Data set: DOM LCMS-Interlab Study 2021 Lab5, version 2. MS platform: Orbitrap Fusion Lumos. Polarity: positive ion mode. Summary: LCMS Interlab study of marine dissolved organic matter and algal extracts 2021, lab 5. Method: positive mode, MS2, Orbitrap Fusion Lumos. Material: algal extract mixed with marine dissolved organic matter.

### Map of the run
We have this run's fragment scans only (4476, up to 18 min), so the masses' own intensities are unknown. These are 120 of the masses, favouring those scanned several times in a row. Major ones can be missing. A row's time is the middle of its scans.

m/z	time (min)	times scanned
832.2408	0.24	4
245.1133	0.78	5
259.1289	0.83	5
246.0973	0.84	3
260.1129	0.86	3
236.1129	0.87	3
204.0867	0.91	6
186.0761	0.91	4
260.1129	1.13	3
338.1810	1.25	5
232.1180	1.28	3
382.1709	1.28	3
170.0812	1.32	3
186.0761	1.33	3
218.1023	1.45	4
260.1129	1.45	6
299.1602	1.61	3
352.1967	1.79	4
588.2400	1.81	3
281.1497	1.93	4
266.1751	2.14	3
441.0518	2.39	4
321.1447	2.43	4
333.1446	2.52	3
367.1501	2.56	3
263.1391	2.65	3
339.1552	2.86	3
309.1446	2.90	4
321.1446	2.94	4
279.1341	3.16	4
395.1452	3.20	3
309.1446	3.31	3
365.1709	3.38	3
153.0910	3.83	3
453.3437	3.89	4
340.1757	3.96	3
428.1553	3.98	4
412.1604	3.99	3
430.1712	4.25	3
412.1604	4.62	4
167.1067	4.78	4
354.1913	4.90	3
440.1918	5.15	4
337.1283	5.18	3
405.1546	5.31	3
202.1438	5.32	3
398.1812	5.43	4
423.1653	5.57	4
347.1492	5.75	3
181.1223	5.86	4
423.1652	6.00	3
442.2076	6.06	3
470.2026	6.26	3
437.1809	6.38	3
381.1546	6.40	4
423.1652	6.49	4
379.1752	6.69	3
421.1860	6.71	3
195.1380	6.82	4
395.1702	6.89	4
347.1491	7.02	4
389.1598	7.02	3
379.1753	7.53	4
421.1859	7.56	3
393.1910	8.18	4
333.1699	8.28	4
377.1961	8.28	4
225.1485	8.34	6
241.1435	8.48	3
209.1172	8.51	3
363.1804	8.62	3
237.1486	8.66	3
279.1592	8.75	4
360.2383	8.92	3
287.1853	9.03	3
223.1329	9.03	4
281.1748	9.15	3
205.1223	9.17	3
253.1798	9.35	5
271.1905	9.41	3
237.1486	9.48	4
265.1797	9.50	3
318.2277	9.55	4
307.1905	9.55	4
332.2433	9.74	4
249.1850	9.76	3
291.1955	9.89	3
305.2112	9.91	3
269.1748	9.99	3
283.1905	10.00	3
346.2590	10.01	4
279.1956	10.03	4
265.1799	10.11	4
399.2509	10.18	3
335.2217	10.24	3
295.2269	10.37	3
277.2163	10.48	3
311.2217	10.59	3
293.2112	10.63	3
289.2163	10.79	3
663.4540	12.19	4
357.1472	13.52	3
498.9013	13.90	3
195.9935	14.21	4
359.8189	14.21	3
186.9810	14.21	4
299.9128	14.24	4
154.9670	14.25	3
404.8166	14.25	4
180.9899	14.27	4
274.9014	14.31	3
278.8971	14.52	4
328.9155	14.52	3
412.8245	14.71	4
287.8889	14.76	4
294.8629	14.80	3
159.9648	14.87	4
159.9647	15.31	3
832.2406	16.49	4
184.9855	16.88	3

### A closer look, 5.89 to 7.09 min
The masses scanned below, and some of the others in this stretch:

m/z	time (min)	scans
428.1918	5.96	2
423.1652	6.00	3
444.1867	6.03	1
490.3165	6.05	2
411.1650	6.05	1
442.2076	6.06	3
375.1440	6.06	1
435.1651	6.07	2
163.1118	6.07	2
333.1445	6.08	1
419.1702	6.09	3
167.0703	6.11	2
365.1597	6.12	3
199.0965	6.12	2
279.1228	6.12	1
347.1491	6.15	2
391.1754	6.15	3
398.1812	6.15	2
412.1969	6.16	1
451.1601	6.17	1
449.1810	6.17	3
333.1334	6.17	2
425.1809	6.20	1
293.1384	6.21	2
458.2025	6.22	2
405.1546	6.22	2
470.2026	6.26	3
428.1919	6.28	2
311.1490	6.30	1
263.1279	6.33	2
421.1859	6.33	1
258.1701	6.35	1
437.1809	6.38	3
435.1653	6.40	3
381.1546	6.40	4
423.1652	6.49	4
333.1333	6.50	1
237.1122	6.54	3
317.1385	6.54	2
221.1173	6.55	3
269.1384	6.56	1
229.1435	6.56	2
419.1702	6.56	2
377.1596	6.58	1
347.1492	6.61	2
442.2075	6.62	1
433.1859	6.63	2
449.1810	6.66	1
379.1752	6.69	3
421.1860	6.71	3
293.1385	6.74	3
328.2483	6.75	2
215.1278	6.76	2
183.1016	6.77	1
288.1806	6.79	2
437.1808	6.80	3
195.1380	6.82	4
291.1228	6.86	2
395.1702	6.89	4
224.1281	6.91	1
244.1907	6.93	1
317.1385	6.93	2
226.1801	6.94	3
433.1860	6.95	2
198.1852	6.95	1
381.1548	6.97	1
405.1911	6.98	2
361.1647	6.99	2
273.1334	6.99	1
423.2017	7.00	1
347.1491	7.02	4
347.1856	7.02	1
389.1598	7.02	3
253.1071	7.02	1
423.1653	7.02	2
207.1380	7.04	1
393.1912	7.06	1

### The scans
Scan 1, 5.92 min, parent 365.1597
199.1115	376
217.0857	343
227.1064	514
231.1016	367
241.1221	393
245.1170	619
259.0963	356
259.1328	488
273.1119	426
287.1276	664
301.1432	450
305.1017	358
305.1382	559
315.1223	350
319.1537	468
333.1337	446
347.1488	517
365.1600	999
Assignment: Ion formula C19H25O7+; adduct and structure open.
Annotated peaks: m/z 199.1115 C14H15O+; m/z 217.0857 C13H13O3+; m/z 227.1064 C15H15O2+; m/z 231.1016 C14H15O3+; m/z 241.1221 C16H17O2+; m/z 245.1170 C15H17O3+; m/z 259.0963 C15H15O4+; m/z 259.1328 C16H19O3+; m/z 273.1119 C16H17O4+; m/z 287.1276 C17H19O4+; m/z 301.1432 C18H21O4+; m/z 305.1017 C16H17O6+; m/z 305.1382 C17H21O5+; m/z 315.1223 C18H19O5+; m/z 319.1537 C18H23O5+; m/z 333.1337 C18H21O6+; m/z 347.1488 C19H23O6+; m/z 365.1600 precursor

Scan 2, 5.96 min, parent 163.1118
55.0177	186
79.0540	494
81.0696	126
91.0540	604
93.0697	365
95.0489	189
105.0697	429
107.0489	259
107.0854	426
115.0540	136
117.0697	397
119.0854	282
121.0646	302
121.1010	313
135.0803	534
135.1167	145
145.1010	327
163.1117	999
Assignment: Ion formula C11H15O+; adduct and structure open.
Annotated peaks: m/z 55.0177 C3H3O+; m/z 79.0540 C6H7+; m/z 81.0696 C6H9+; m/z 91.0540 C7H7+; m/z 93.0697 C7H9+; m/z 95.0489 C6H7O+; m/z 105.0697 C8H9+; m/z 107.0489 C7H7O+; m/z 107.0854 C8H11+; m/z 115.0540 C9H7+; m/z 117.0697 C9H9+; m/z 119.0854 C9H11+; m/z 121.0646 C8H9O+; m/z 121.1010 C9H13+; m/z 135.0803 C9H11O+; m/z 135.1167 C10H15+; m/z 145.1010 C11H13+; m/z 163.1117 precursor

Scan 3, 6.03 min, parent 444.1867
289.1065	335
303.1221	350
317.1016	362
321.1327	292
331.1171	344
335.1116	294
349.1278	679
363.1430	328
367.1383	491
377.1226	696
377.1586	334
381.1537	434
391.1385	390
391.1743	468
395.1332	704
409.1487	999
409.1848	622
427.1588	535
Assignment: C20H30NO10+; most likely C20H26O10 as [M+NH4]+. No structure assigned.
Annotated peaks: m/z 303.1221 C17H19O5+; m/z 317.1016 C17H17O6+; m/z 321.1327 C17H21O6+; m/z 331.1171 C18H19O6+; m/z 335.1116 C17H19O7+; m/z 349.1278 C18H21O7+; m/z 363.1430 C19H23O7+; m/z 367.1383 C18H23O8+; m/z 377.1226 C19H21O8+; m/z 381.1537 C19H25O8+; m/z 391.1385 C20H23O8+; m/z 395.1332 C19H23O9+; m/z 409.1487 C20H25O9+; m/z 427.1588 C20H27O10+

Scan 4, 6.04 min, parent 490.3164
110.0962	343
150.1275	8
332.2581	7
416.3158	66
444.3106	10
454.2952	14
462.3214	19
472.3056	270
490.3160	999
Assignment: Ion formula C28H44NO6+; adduct and structure open.
Annotated peaks: m/z 110.0962 C7H12N+; m/z 416.3158 C26H42NO3+; m/z 454.2952 C28H40NO4+; m/z 462.3214 C27H44NO5+; m/z 472.3056 C28H42NO5+; m/z 490.3160 precursor
Candidates for C28H43NO6 [M+H]+, with the chance of each: Borrelidin, CC1CC(C)CC(C)C(O)C(C#N)=CC=CCC(C2CCCC2C(=O)O)OC(=O)CC(O)C(C)C1, p=14%; none of these, p=86%

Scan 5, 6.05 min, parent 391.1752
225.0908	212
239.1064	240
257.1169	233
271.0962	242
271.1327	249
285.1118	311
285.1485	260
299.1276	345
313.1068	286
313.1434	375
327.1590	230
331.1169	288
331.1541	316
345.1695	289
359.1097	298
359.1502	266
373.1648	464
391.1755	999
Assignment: Ion formula C21H27O7+; adduct and structure open.
Annotated peaks: m/z 225.0908 C15H13O2+; m/z 239.1064 C16H15O2+; m/z 257.1169 C16H17O3+; m/z 271.0962 C16H15O4+; m/z 271.1327 C17H19O3+; m/z 285.1118 C17H17O4+; m/z 285.1485 C18H21O3+; m/z 299.1276 C18H19O4+; m/z 313.1068 C18H17O5+; m/z 313.1434 C19H21O4+; m/z 327.1590 C20H23O4+; m/z 331.1169 C18H19O6+; m/z 331.1541 C19H23O5+; m/z 345.1695 C20H25O5+; m/z 373.1648 C21H25O6+; m/z 391.1755 precursor

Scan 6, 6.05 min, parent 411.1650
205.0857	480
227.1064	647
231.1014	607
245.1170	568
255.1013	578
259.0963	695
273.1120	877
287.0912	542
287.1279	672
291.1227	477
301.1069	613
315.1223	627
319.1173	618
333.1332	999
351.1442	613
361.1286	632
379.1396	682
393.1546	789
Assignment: Ion formula C20H27O9+; adduct and structure open.
Annotated peaks: m/z 205.0857 C12H13O3+; m/z 227.1064 C15H15O2+; m/z 231.1014 C14H15O3+; m/z 245.1170 C15H17O3+; m/z 259.0963 C15H15O4+; m/z 273.1120 C16H17O4+; m/z 287.1279 C17H19O4+; m/z 291.1227 C16H19O5+; m/z 301.1069 C17H17O5+; m/z 315.1223 C18H19O5+; m/z 319.1173 C17H19O6+; m/z 333.1332 C18H21O6+; m/z 351.1442 C18H23O7+; m/z 361.1286 C19H21O7+; m/z 393.1546 C20H25O8+

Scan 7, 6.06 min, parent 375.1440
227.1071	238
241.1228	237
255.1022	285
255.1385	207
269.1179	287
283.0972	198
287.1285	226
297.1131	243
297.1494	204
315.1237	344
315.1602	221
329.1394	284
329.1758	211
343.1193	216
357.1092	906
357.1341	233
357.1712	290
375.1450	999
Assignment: Ion formula C20H23O7+; adduct and structure open.

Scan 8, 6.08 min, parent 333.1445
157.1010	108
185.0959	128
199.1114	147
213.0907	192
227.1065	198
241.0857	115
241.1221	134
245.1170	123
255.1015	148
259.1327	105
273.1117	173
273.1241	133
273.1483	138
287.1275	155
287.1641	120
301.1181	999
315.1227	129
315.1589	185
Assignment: Ion formula probably C17H21N2O5+. This spectrum alone may not be enough to confirm it.
Annotated peaks: m/z 157.1010 C12H13+; m/z 185.0959 C13H13O+; m/z 199.1114 C14H15O+; m/z 213.0907 C14H13O2+; m/z 227.1065 C15H15O2+; m/z 241.0857 C15H13O3+; m/z 241.1221 C16H17O2+; m/z 245.1170 C15H17O3+; m/z 255.1015 C16H15O3+; m/z 259.1327 C16H19O3+; m/z 273.1117 C16H17O4+; m/z 301.1181 C16H17N2O4+

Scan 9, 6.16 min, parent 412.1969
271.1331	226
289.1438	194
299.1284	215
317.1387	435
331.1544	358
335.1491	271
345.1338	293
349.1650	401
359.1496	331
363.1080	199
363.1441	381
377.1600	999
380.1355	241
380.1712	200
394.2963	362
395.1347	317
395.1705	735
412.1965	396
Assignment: C20H30NO8+; most likely C20H26O8 as [M+NH4]+. No structure assigned.

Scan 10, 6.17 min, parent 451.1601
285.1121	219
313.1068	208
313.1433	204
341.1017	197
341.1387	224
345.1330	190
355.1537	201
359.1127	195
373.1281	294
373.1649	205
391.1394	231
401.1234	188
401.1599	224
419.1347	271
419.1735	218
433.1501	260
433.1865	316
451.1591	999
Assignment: Ion formula C22H27O10+; adduct and structure open.
Annotated peaks: m/z 285.1121 C17H17O4+; m/z 313.1068 C18H17O5+; m/z 313.1433 C19H21O4+; m/z 341.1017 C19H17O6+; m/z 341.1387 C20H21O5+; m/z 345.1330 C19H21O6+; m/z 355.1537 C21H23O5+; m/z 359.1127 C19H19O7+; m/z 373.1281 C20H21O7+; m/z 373.1649 C21H25O6+; m/z 401.1234 C21H21O8+; m/z 451.1591 precursor

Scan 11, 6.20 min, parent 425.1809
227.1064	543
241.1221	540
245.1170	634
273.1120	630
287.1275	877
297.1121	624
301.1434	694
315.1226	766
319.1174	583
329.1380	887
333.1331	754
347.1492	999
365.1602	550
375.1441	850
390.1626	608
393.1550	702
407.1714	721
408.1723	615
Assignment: C21H29O9+; most likely C21H28O9 as [M+H]+. No structure assigned.
Annotated peaks: m/z 227.1064 C15H15O2+; m/z 241.1221 C16H17O2+; m/z 245.1170 C15H17O3+; m/z 273.1120 C16H17O4+; m/z 287.1275 C17H19O4+; m/z 297.1121 C18H17O4+; m/z 301.1434 C18H21O4+; m/z 315.1226 C18H19O5+; m/z 319.1174 C17H19O6+; m/z 329.1380 C19H21O5+; m/z 333.1331 C18H21O6+; m/z 347.1492 C19H23O6+; m/z 375.1441 C20H23O7+

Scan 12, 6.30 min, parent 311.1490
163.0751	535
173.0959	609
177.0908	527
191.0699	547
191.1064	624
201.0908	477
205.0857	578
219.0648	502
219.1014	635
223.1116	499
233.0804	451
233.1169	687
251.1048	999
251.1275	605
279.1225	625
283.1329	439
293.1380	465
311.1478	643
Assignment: C16H23O6+; most likely C16H22O6 as [M+H]+. No structure assigned.
Annotated peaks: m/z 163.0751 C10H11O2+; m/z 173.0959 C12H13O+; m/z 177.0908 C11H13O2+; m/z 191.0699 C11H11O3+; m/z 191.1064 C12H15O2+; m/z 201.0908 C13H13O2+; m/z 205.0857 C12H13O3+; m/z 219.1014 C13H15O3+; m/z 233.0804 C13H13O4+; m/z 233.1169 C14H17O3+; m/z 251.1275 C14H19O4+; m/z 279.1225 C15H19O5+; m/z 293.1380 C16H21O5+; m/z 311.1478 precursor

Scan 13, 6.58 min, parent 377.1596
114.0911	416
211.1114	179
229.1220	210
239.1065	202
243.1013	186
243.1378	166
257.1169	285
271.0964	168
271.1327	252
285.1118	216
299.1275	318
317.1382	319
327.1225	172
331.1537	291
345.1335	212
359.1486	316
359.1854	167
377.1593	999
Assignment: Ion formula C20H25O7+; adduct and structure open.
Annotated peaks: m/z 211.1114 C15H15O+; m/z 229.1220 C15H17O2+; m/z 239.1065 C16H15O2+; m/z 243.1013 C15H15O3+; m/z 243.1378 C16H19O2+; m/z 257.1169 C16H17O3+; m/z 271.0964 C16H15O4+; m/z 271.1327 C17H19O3+; m/z 285.1118 C17H17O4+; m/z 299.1275 C18H19O4+; m/z 317.1382 C18H21O5+; m/z 327.1225 C19H19O5+; m/z 331.1537 C19H23O5+; m/z 345.1335 C19H21O6+; m/z 359.1486 C20H23O6+; m/z 377.1593 precursor

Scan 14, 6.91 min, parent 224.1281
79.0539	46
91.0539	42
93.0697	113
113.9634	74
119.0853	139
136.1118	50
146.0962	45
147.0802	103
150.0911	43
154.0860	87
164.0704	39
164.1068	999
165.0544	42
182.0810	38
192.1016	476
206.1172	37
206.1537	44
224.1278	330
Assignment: Ion formula C12H18NO3+; adduct and structure open.
Annotated peaks: m/z 79.0539 C6H7+; m/z 91.0539 C7H7+; m/z 93.0697 C7H9+; m/z 119.0853 C9H11+; m/z 136.1118 C9H14N+; m/z 146.0962 C10H12N+; m/z 147.0802 C10H11O+; m/z 150.0911 C9H12NO+; m/z 154.0860 C8H12NO2+; m/z 164.1068 C10H14NO+; m/z 165.0544 C9H9O3+; m/z 192.1016 C11H14NO2+; m/z 224.1278 precursor

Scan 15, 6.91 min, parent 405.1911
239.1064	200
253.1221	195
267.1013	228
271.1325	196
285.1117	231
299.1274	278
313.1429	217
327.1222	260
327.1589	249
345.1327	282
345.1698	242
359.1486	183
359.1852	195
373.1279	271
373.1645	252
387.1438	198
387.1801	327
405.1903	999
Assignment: Ion formula C22H29O7+; adduct and structure open.
Annotated peaks: m/z 239.1064 C16H15O2+; m/z 253.1221 C17H17O2+; m/z 271.1325 C17H19O3+; m/z 285.1117 C17H17O4+; m/z 299.1274 C18H19O4+; m/z 313.1429 C19H21O4+; m/z 327.1222 C19H19O5+; m/z 327.1589 C20H23O4+; m/z 345.1327 C19H21O6+; m/z 345.1698 C20H25O5+; m/z 359.1486 C20H23O6+; m/z 359.1852 C21H27O5+; m/z 373.1645 C21H25O6+; m/z 387.1801 C22H27O6+; m/z 405.1903 precursor

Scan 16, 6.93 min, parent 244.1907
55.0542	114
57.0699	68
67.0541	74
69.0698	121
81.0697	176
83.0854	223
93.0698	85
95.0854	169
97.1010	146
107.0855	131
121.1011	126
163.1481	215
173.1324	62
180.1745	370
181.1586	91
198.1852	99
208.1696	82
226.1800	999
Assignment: C13H26NO3+; most likely C13H25NO3 as [M+H]+. No structure assigned. Likely class: Fatty Acyls.
Annotated peaks: m/z 55.0542 C4H7+; m/z 57.0699 C4H9+; m/z 67.0541 C5H7+; m/z 69.0698 C5H9+; m/z 81.0697 C6H9+; m/z 83.0854 C6H11+; m/z 93.0698 C7H9+; m/z 95.0854 C7H11+; m/z 97.1010 C7H13+; m/z 107.0855 C8H11+; m/z 121.1011 C9H13+; m/z 163.1481 C12H19+; m/z 173.1324 C13H17+; m/z 180.1745 C12H22N+; m/z 181.1586 C12H21O+; m/z 198.1852 C12H24NO+; m/z 208.1696 C13H22NO+; m/z 226.1800 C13H24NO2+
Candidates for C13H25NO3 [M+H]+, with the chance of each: 13-amino-13-oxotridecanoic acid, NC(=O)CCCCCCCCCCCC(=O)O (in silico), p=21%; none of these, p=79%

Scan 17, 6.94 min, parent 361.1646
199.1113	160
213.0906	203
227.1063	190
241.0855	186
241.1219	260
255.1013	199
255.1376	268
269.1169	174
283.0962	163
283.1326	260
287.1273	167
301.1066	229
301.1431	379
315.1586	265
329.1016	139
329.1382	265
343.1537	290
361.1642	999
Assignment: Ion formula C20H25O6+; adduct and structure open.
Annotated peaks: m/z 199.1113 C14H15O+; m/z 213.0906 C14H13O2+; m/z 227.1063 C15H15O2+; m/z 241.0855 C15H13O3+; m/z 241.1219 C16H17O2+; m/z 255.1013 C16H15O3+; m/z 255.1376 C17H19O2+; m/z 269.1169 C17H17O3+; m/z 283.0962 C17H15O4+; m/z 283.1326 C18H19O3+; m/z 287.1273 C17H19O4+; m/z 301.1066 C17H17O5+; m/z 301.1431 C18H21O4+; m/z 315.1586 C19H23O4+; m/z 329.1382 C19H21O5+; m/z 343.1537 C20H23O5+; m/z 361.1642 precursor

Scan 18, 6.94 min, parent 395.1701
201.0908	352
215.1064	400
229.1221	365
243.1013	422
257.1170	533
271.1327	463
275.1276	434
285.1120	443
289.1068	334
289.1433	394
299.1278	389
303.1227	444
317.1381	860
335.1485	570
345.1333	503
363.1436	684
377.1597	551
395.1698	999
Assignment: C20H27O8+; most likely C20H26O8 as [M+H]+. No structure assigned.
Annotated peaks: m/z 201.0908 C13H13O2+; m/z 215.1064 C14H15O2+; m/z 229.1221 C15H17O2+; m/z 243.1013 C15H15O3+; m/z 257.1170 C16H17O3+; m/z 271.1327 C17H19O3+; m/z 275.1276 C16H19O4+; m/z 285.1120 C17H17O4+; m/z 289.1068 C16H17O5+; m/z 289.1433 C17H21O4+; m/z 299.1278 C18H19O4+; m/z 303.1227 C17H19O5+; m/z 317.1381 C18H21O5+; m/z 335.1485 C18H23O6+; m/z 345.1333 C19H21O6+; m/z 363.1436 C19H23O7+; m/z 377.1597 C20H25O7+; m/z 395.1698 precursor

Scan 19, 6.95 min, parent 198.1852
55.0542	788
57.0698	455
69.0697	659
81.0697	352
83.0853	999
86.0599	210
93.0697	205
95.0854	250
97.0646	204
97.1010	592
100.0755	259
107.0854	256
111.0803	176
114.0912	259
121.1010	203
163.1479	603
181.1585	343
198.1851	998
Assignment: Ion formula C12H24NO+; adduct and structure open. Likely class: Fatty Acyls.
Annotated peaks: m/z 55.0542 C4H7+; m/z 57.0698 C4H9+; m/z 69.0697 C5H9+; m/z 81.0697 C6H9+; m/z 83.0853 C6H11+; m/z 86.0599 C4H8NO+; m/z 93.0697 C7H9+; m/z 95.0854 C7H11+; m/z 97.0646 C6H9O+; m/z 97.1010 C7H13+; m/z 100.0755 C5H10NO+; m/z 107.0854 C8H11+; m/z 111.0803 C7H11O+; m/z 114.0912 C6H12NO+; m/z 121.1010 C9H13+; m/z 163.1479 C12H19+; m/z 181.1585 C12H21O+; m/z 198.1851 precursor

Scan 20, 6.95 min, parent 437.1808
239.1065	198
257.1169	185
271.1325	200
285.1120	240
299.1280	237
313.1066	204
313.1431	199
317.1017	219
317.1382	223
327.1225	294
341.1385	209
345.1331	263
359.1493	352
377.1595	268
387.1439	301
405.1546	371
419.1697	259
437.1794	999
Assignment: C22H29O9+; most likely C22H28O9 as [M+H]+. No structure assigned.
Annotated peaks: m/z 239.1065 C16H15O2+; m/z 257.1169 C16H17O3+; m/z 271.1325 C17H19O3+; m/z 285.1120 C17H17O4+; m/z 299.1280 C18H19O4+; m/z 313.1431 C19H21O4+; m/z 317.1017 C17H17O6+; m/z 317.1382 C18H21O5+; m/z 327.1225 C19H19O5+; m/z 341.1385 C20H21O5+; m/z 345.1331 C19H21O6+; m/z 359.1493 C20H23O6+; m/z 377.1595 C20H25O7+; m/z 387.1439 C21H23O7+; m/z 405.1546 C21H25O8+; m/z 419.1697 C22H27O8+; m/z 437.1794 precursor

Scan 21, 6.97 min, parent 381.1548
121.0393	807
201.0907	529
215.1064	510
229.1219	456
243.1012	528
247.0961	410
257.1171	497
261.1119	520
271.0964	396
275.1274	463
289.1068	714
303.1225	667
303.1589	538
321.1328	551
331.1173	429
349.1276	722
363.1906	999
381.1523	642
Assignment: C19H25O8+; most likely C19H24O8 as [M+H]+. No structure assigned.
Annotated peaks: m/z 201.0907 C13H13O2+; m/z 215.1064 C14H15O2+; m/z 229.1219 C15H17O2+; m/z 243.1012 C15H15O3+; m/z 247.0961 C14H15O4+; m/z 257.1171 C16H17O3+; m/z 261.1119 C15H17O4+; m/z 271.0964 C16H15O4+; m/z 275.1274 C16H19O4+; m/z 289.1068 C16H17O5+; m/z 303.1225 C17H19O5+; m/z 303.1589 C18H23O4+; m/z 321.1328 C17H21O6+; m/z 331.1173 C18H19O6+; m/z 349.1276 C18H21O7+; m/z 381.1523 precursor

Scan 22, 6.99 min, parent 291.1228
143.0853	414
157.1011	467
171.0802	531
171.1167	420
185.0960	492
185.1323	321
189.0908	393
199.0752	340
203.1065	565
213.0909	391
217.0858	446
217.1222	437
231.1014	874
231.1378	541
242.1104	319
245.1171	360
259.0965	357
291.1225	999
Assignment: Ion formula C16H19O5+; adduct and structure open.
Annotated peaks: m/z 143.0853 C11H11+; m/z 157.1011 C12H13+; m/z 171.0802 C12H11O+; m/z 171.1167 C13H15+; m/z 185.0960 C13H13O+; m/z 185.1323 C14H17+; m/z 189.0908 C12H13O2+; m/z 199.0752 C13H11O2+; m/z 203.1065 C13H15O2+; m/z 213.0909 C14H13O2+; m/z 217.0858 C13H13O3+; m/z 217.1222 C14H17O2+; m/z 231.1014 C14H15O3+; m/z 245.1171 C15H17O3+; m/z 259.0965 C15H15O4+; m/z 291.1225 precursor

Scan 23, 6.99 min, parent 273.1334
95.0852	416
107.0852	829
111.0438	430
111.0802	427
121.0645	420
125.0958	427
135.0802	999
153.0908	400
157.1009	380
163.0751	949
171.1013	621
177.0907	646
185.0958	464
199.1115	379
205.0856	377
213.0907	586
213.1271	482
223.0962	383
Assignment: C13H21O6+; most likely C13H20O6 as [M+H]+. No structure assigned.
Annotated peaks: m/z 95.0852 C7H11+; m/z 107.0852 C8H11+; m/z 111.0438 C6H7O2+; m/z 111.0802 C7H11O+; m/z 121.0645 C8H9O+; m/z 125.0958 C8H13O+; m/z 135.0802 C9H11O+; m/z 153.0908 C9H13O2+; m/z 157.1009 C12H13+; m/z 163.0751 C10H11O2+; m/z 171.1013 C9H15O3+; m/z 177.0907 C11H13O2+; m/z 205.0856 C12H13O3+; m/z 223.0962 C12H15O4+

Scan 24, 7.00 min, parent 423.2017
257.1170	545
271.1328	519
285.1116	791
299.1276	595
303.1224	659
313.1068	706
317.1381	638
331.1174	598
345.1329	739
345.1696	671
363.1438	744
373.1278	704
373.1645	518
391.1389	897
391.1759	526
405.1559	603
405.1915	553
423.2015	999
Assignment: C22H31O8+; most likely C22H30O8 as [M+H]+. No structure assigned.
Annotated peaks: m/z 257.1170 C16H17O3+; m/z 271.1328 C17H19O3+; m/z 303.1224 C17H19O5+; m/z 317.1381 C18H21O5+; m/z 345.1329 C19H21O6+; m/z 345.1696 C20H25O5+; m/z 363.1438 C19H23O7+; m/z 373.1645 C21H25O6+; m/z 423.2015 precursor

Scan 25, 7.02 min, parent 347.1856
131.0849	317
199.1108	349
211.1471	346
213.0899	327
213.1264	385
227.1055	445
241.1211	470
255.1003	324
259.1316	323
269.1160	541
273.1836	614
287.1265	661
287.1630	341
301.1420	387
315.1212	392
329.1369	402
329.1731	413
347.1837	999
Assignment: Ion formula C20H27O5+; adduct and structure open.
Annotated peaks: m/z 131.0849 C10H11+; m/z 199.1108 C14H15O+; m/z 211.1471 C16H19+; m/z 213.0899 C14H13O2+; m/z 213.1264 C15H17O+; m/z 227.1055 C15H15O2+; m/z 241.1211 C16H17O2+; m/z 259.1316 C16H19O3+; m/z 269.1160 C17H17O3+; m/z 273.1836 C18H25O2+; m/z 287.1265 C17H19O4+; m/z 287.1630 C18H23O3+; m/z 347.1837 precursor

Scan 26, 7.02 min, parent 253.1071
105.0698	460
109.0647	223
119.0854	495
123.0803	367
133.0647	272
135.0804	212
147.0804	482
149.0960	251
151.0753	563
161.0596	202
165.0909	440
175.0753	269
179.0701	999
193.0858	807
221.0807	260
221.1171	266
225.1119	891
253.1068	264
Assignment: Ion formula C13H17O5+; adduct and structure open.
Annotated peaks: m/z 105.0698 C8H9+; m/z 109.0647 C7H9O+; m/z 119.0854 C9H11+; m/z 123.0803 C8H11O+; m/z 133.0647 C9H9O+; m/z 135.0804 C9H11O+; m/z 147.0804 C10H11O+; m/z 149.0960 C10H13O+; m/z 151.0753 C9H11O2+; m/z 161.0596 C10H9O2+; m/z 165.0909 C10H13O2+; m/z 175.0753 C11H11O2+; m/z 179.0701 C10H11O3+; m/z 193.0858 C11H13O3+; m/z 221.0807 C12H13O4+; m/z 225.1119 C12H17O4+; m/z 253.1068 precursor

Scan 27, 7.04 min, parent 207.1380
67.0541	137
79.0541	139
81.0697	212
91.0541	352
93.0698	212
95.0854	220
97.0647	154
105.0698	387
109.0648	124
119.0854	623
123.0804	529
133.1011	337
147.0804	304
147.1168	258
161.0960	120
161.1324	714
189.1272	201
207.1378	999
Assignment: Ion formula C13H19O2+; adduct and structure open.
Annotated peaks: m/z 67.0541 C5H7+; m/z 79.0541 C6H7+; m/z 81.0697 C6H9+; m/z 91.0541 C7H7+; m/z 93.0698 C7H9+; m/z 95.0854 C7H11+; m/z 97.0647 C6H9O+; m/z 105.0698 C8H9+; m/z 109.0648 C7H9O+; m/z 119.0854 C9H11+; m/z 123.0804 C8H11O+; m/z 133.1011 C10H13+; m/z 147.0804 C10H11O+; m/z 147.1168 C11H15+; m/z 161.0960 C11H13O+; m/z 161.1324 C12H17+; m/z 189.1272 C13H17O+; m/z 207.1378 precursor

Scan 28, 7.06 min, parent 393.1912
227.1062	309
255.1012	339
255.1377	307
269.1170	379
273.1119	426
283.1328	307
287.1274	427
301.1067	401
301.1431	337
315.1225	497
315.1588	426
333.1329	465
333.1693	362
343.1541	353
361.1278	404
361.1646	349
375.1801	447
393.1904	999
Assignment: Ion formula C21H29O7+; adduct and structure open.
Annotated peaks: m/z 227.1062 C15H15O2+; m/z 255.1377 C17H19O2+; m/z 273.1119 C16H17O4+; m/z 283.1328 C18H19O3+; m/z 287.1274 C17H19O4+; m/z 301.1431 C18H21O4+; m/z 315.1225 C18H19O5+; m/z 315.1588 C19H23O4+; m/z 333.1329 C18H21O6+; m/z 333.1693 C19H25O5+; m/z 343.1541 C20H23O5+; m/z 361.1646 C20H25O6+; m/z 375.1801 C21H27O6+; m/z 393.1904 precursor

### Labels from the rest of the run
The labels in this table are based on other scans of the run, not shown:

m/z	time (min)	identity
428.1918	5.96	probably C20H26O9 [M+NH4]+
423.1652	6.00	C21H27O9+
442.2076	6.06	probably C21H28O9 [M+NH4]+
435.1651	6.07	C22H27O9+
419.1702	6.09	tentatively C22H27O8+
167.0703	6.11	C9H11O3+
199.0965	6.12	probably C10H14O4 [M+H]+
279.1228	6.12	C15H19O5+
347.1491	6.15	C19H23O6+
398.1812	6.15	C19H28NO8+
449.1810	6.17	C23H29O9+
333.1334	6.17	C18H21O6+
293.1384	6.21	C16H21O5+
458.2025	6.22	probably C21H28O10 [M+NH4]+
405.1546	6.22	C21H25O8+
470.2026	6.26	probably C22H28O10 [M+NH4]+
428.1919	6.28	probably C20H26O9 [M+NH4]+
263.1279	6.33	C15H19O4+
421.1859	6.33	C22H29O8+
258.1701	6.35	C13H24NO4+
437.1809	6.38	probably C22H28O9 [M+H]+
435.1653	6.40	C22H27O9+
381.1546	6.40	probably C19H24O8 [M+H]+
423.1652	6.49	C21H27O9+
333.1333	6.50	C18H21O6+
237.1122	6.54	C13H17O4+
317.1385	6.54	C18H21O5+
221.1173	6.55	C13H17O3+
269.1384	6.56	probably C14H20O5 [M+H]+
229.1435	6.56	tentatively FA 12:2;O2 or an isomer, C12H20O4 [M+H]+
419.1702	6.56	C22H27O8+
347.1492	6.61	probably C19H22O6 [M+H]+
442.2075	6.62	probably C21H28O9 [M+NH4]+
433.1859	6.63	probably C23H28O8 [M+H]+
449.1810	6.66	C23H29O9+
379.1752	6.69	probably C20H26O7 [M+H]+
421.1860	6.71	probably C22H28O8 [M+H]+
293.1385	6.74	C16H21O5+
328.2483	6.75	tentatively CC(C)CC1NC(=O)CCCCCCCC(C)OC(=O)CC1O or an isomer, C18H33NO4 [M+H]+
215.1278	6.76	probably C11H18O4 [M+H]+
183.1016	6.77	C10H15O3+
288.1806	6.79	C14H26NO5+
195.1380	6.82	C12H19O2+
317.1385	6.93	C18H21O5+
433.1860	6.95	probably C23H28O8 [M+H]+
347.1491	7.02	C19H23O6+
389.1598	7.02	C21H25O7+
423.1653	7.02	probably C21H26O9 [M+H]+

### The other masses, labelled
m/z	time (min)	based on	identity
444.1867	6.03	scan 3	probably C20H26O10 [M+NH4]+
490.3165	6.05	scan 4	C28H44NO6+
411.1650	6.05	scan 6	C20H27O9+
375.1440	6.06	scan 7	probably C20H23O7+
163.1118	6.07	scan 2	C11H15O+
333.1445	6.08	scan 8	tentatively C17H21N2O5+
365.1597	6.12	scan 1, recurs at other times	C19H25O7+ (perhaps background, or a peak's tail)
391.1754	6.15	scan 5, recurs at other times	C21H27O7+ (perhaps background, or a peak's tail)
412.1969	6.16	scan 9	probably C20H26O8 [M+NH4]+
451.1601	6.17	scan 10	C22H27O10+
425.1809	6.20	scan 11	probably C21H28O9 [M+H]+
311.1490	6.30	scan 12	probably C16H22O6 [M+H]+
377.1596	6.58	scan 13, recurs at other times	C20H25O7+ (perhaps background, or a peak's tail)
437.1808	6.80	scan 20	probably C22H28O9 [M+H]+
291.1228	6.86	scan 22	C16H19O5+
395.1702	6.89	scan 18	probably C20H26O8 [M+H]+
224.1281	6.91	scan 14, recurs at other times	C12H18NO3+ (perhaps background, or a peak's tail)
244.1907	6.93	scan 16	probably C13H25NO3 [M+H]+
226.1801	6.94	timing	probably [M+H-H2O]+ of the molecule that gives 244.1907 (C13H25NO3)
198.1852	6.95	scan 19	C12H24NO+
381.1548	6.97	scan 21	probably C19H24O8 [M+H]+
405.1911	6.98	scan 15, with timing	probably [M+H-H2O]+ of the molecule that gives 423.2017 (C22H30O8)
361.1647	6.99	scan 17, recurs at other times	C20H25O6+ (perhaps background, or a peak's tail)
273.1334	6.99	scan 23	probably C13H20O6 [M+H]+
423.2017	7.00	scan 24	probably C22H30O8 [M+H]+
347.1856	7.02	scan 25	C20H27O5+
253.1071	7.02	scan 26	C13H17O5+
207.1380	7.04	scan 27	C13H19O2+
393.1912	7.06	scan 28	C21H29O7+

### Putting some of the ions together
- At 6.93 min, 2 masses probably come from one molecule, C13H25NO3: 244.1907 [M+H]+ and 226.1801 [M+H-H2O]+.
- At 7.00 min, 2 masses probably come from one molecule, C22H30O8: 423.2017 [M+H]+ and 405.1911 [M+H-H2O]+.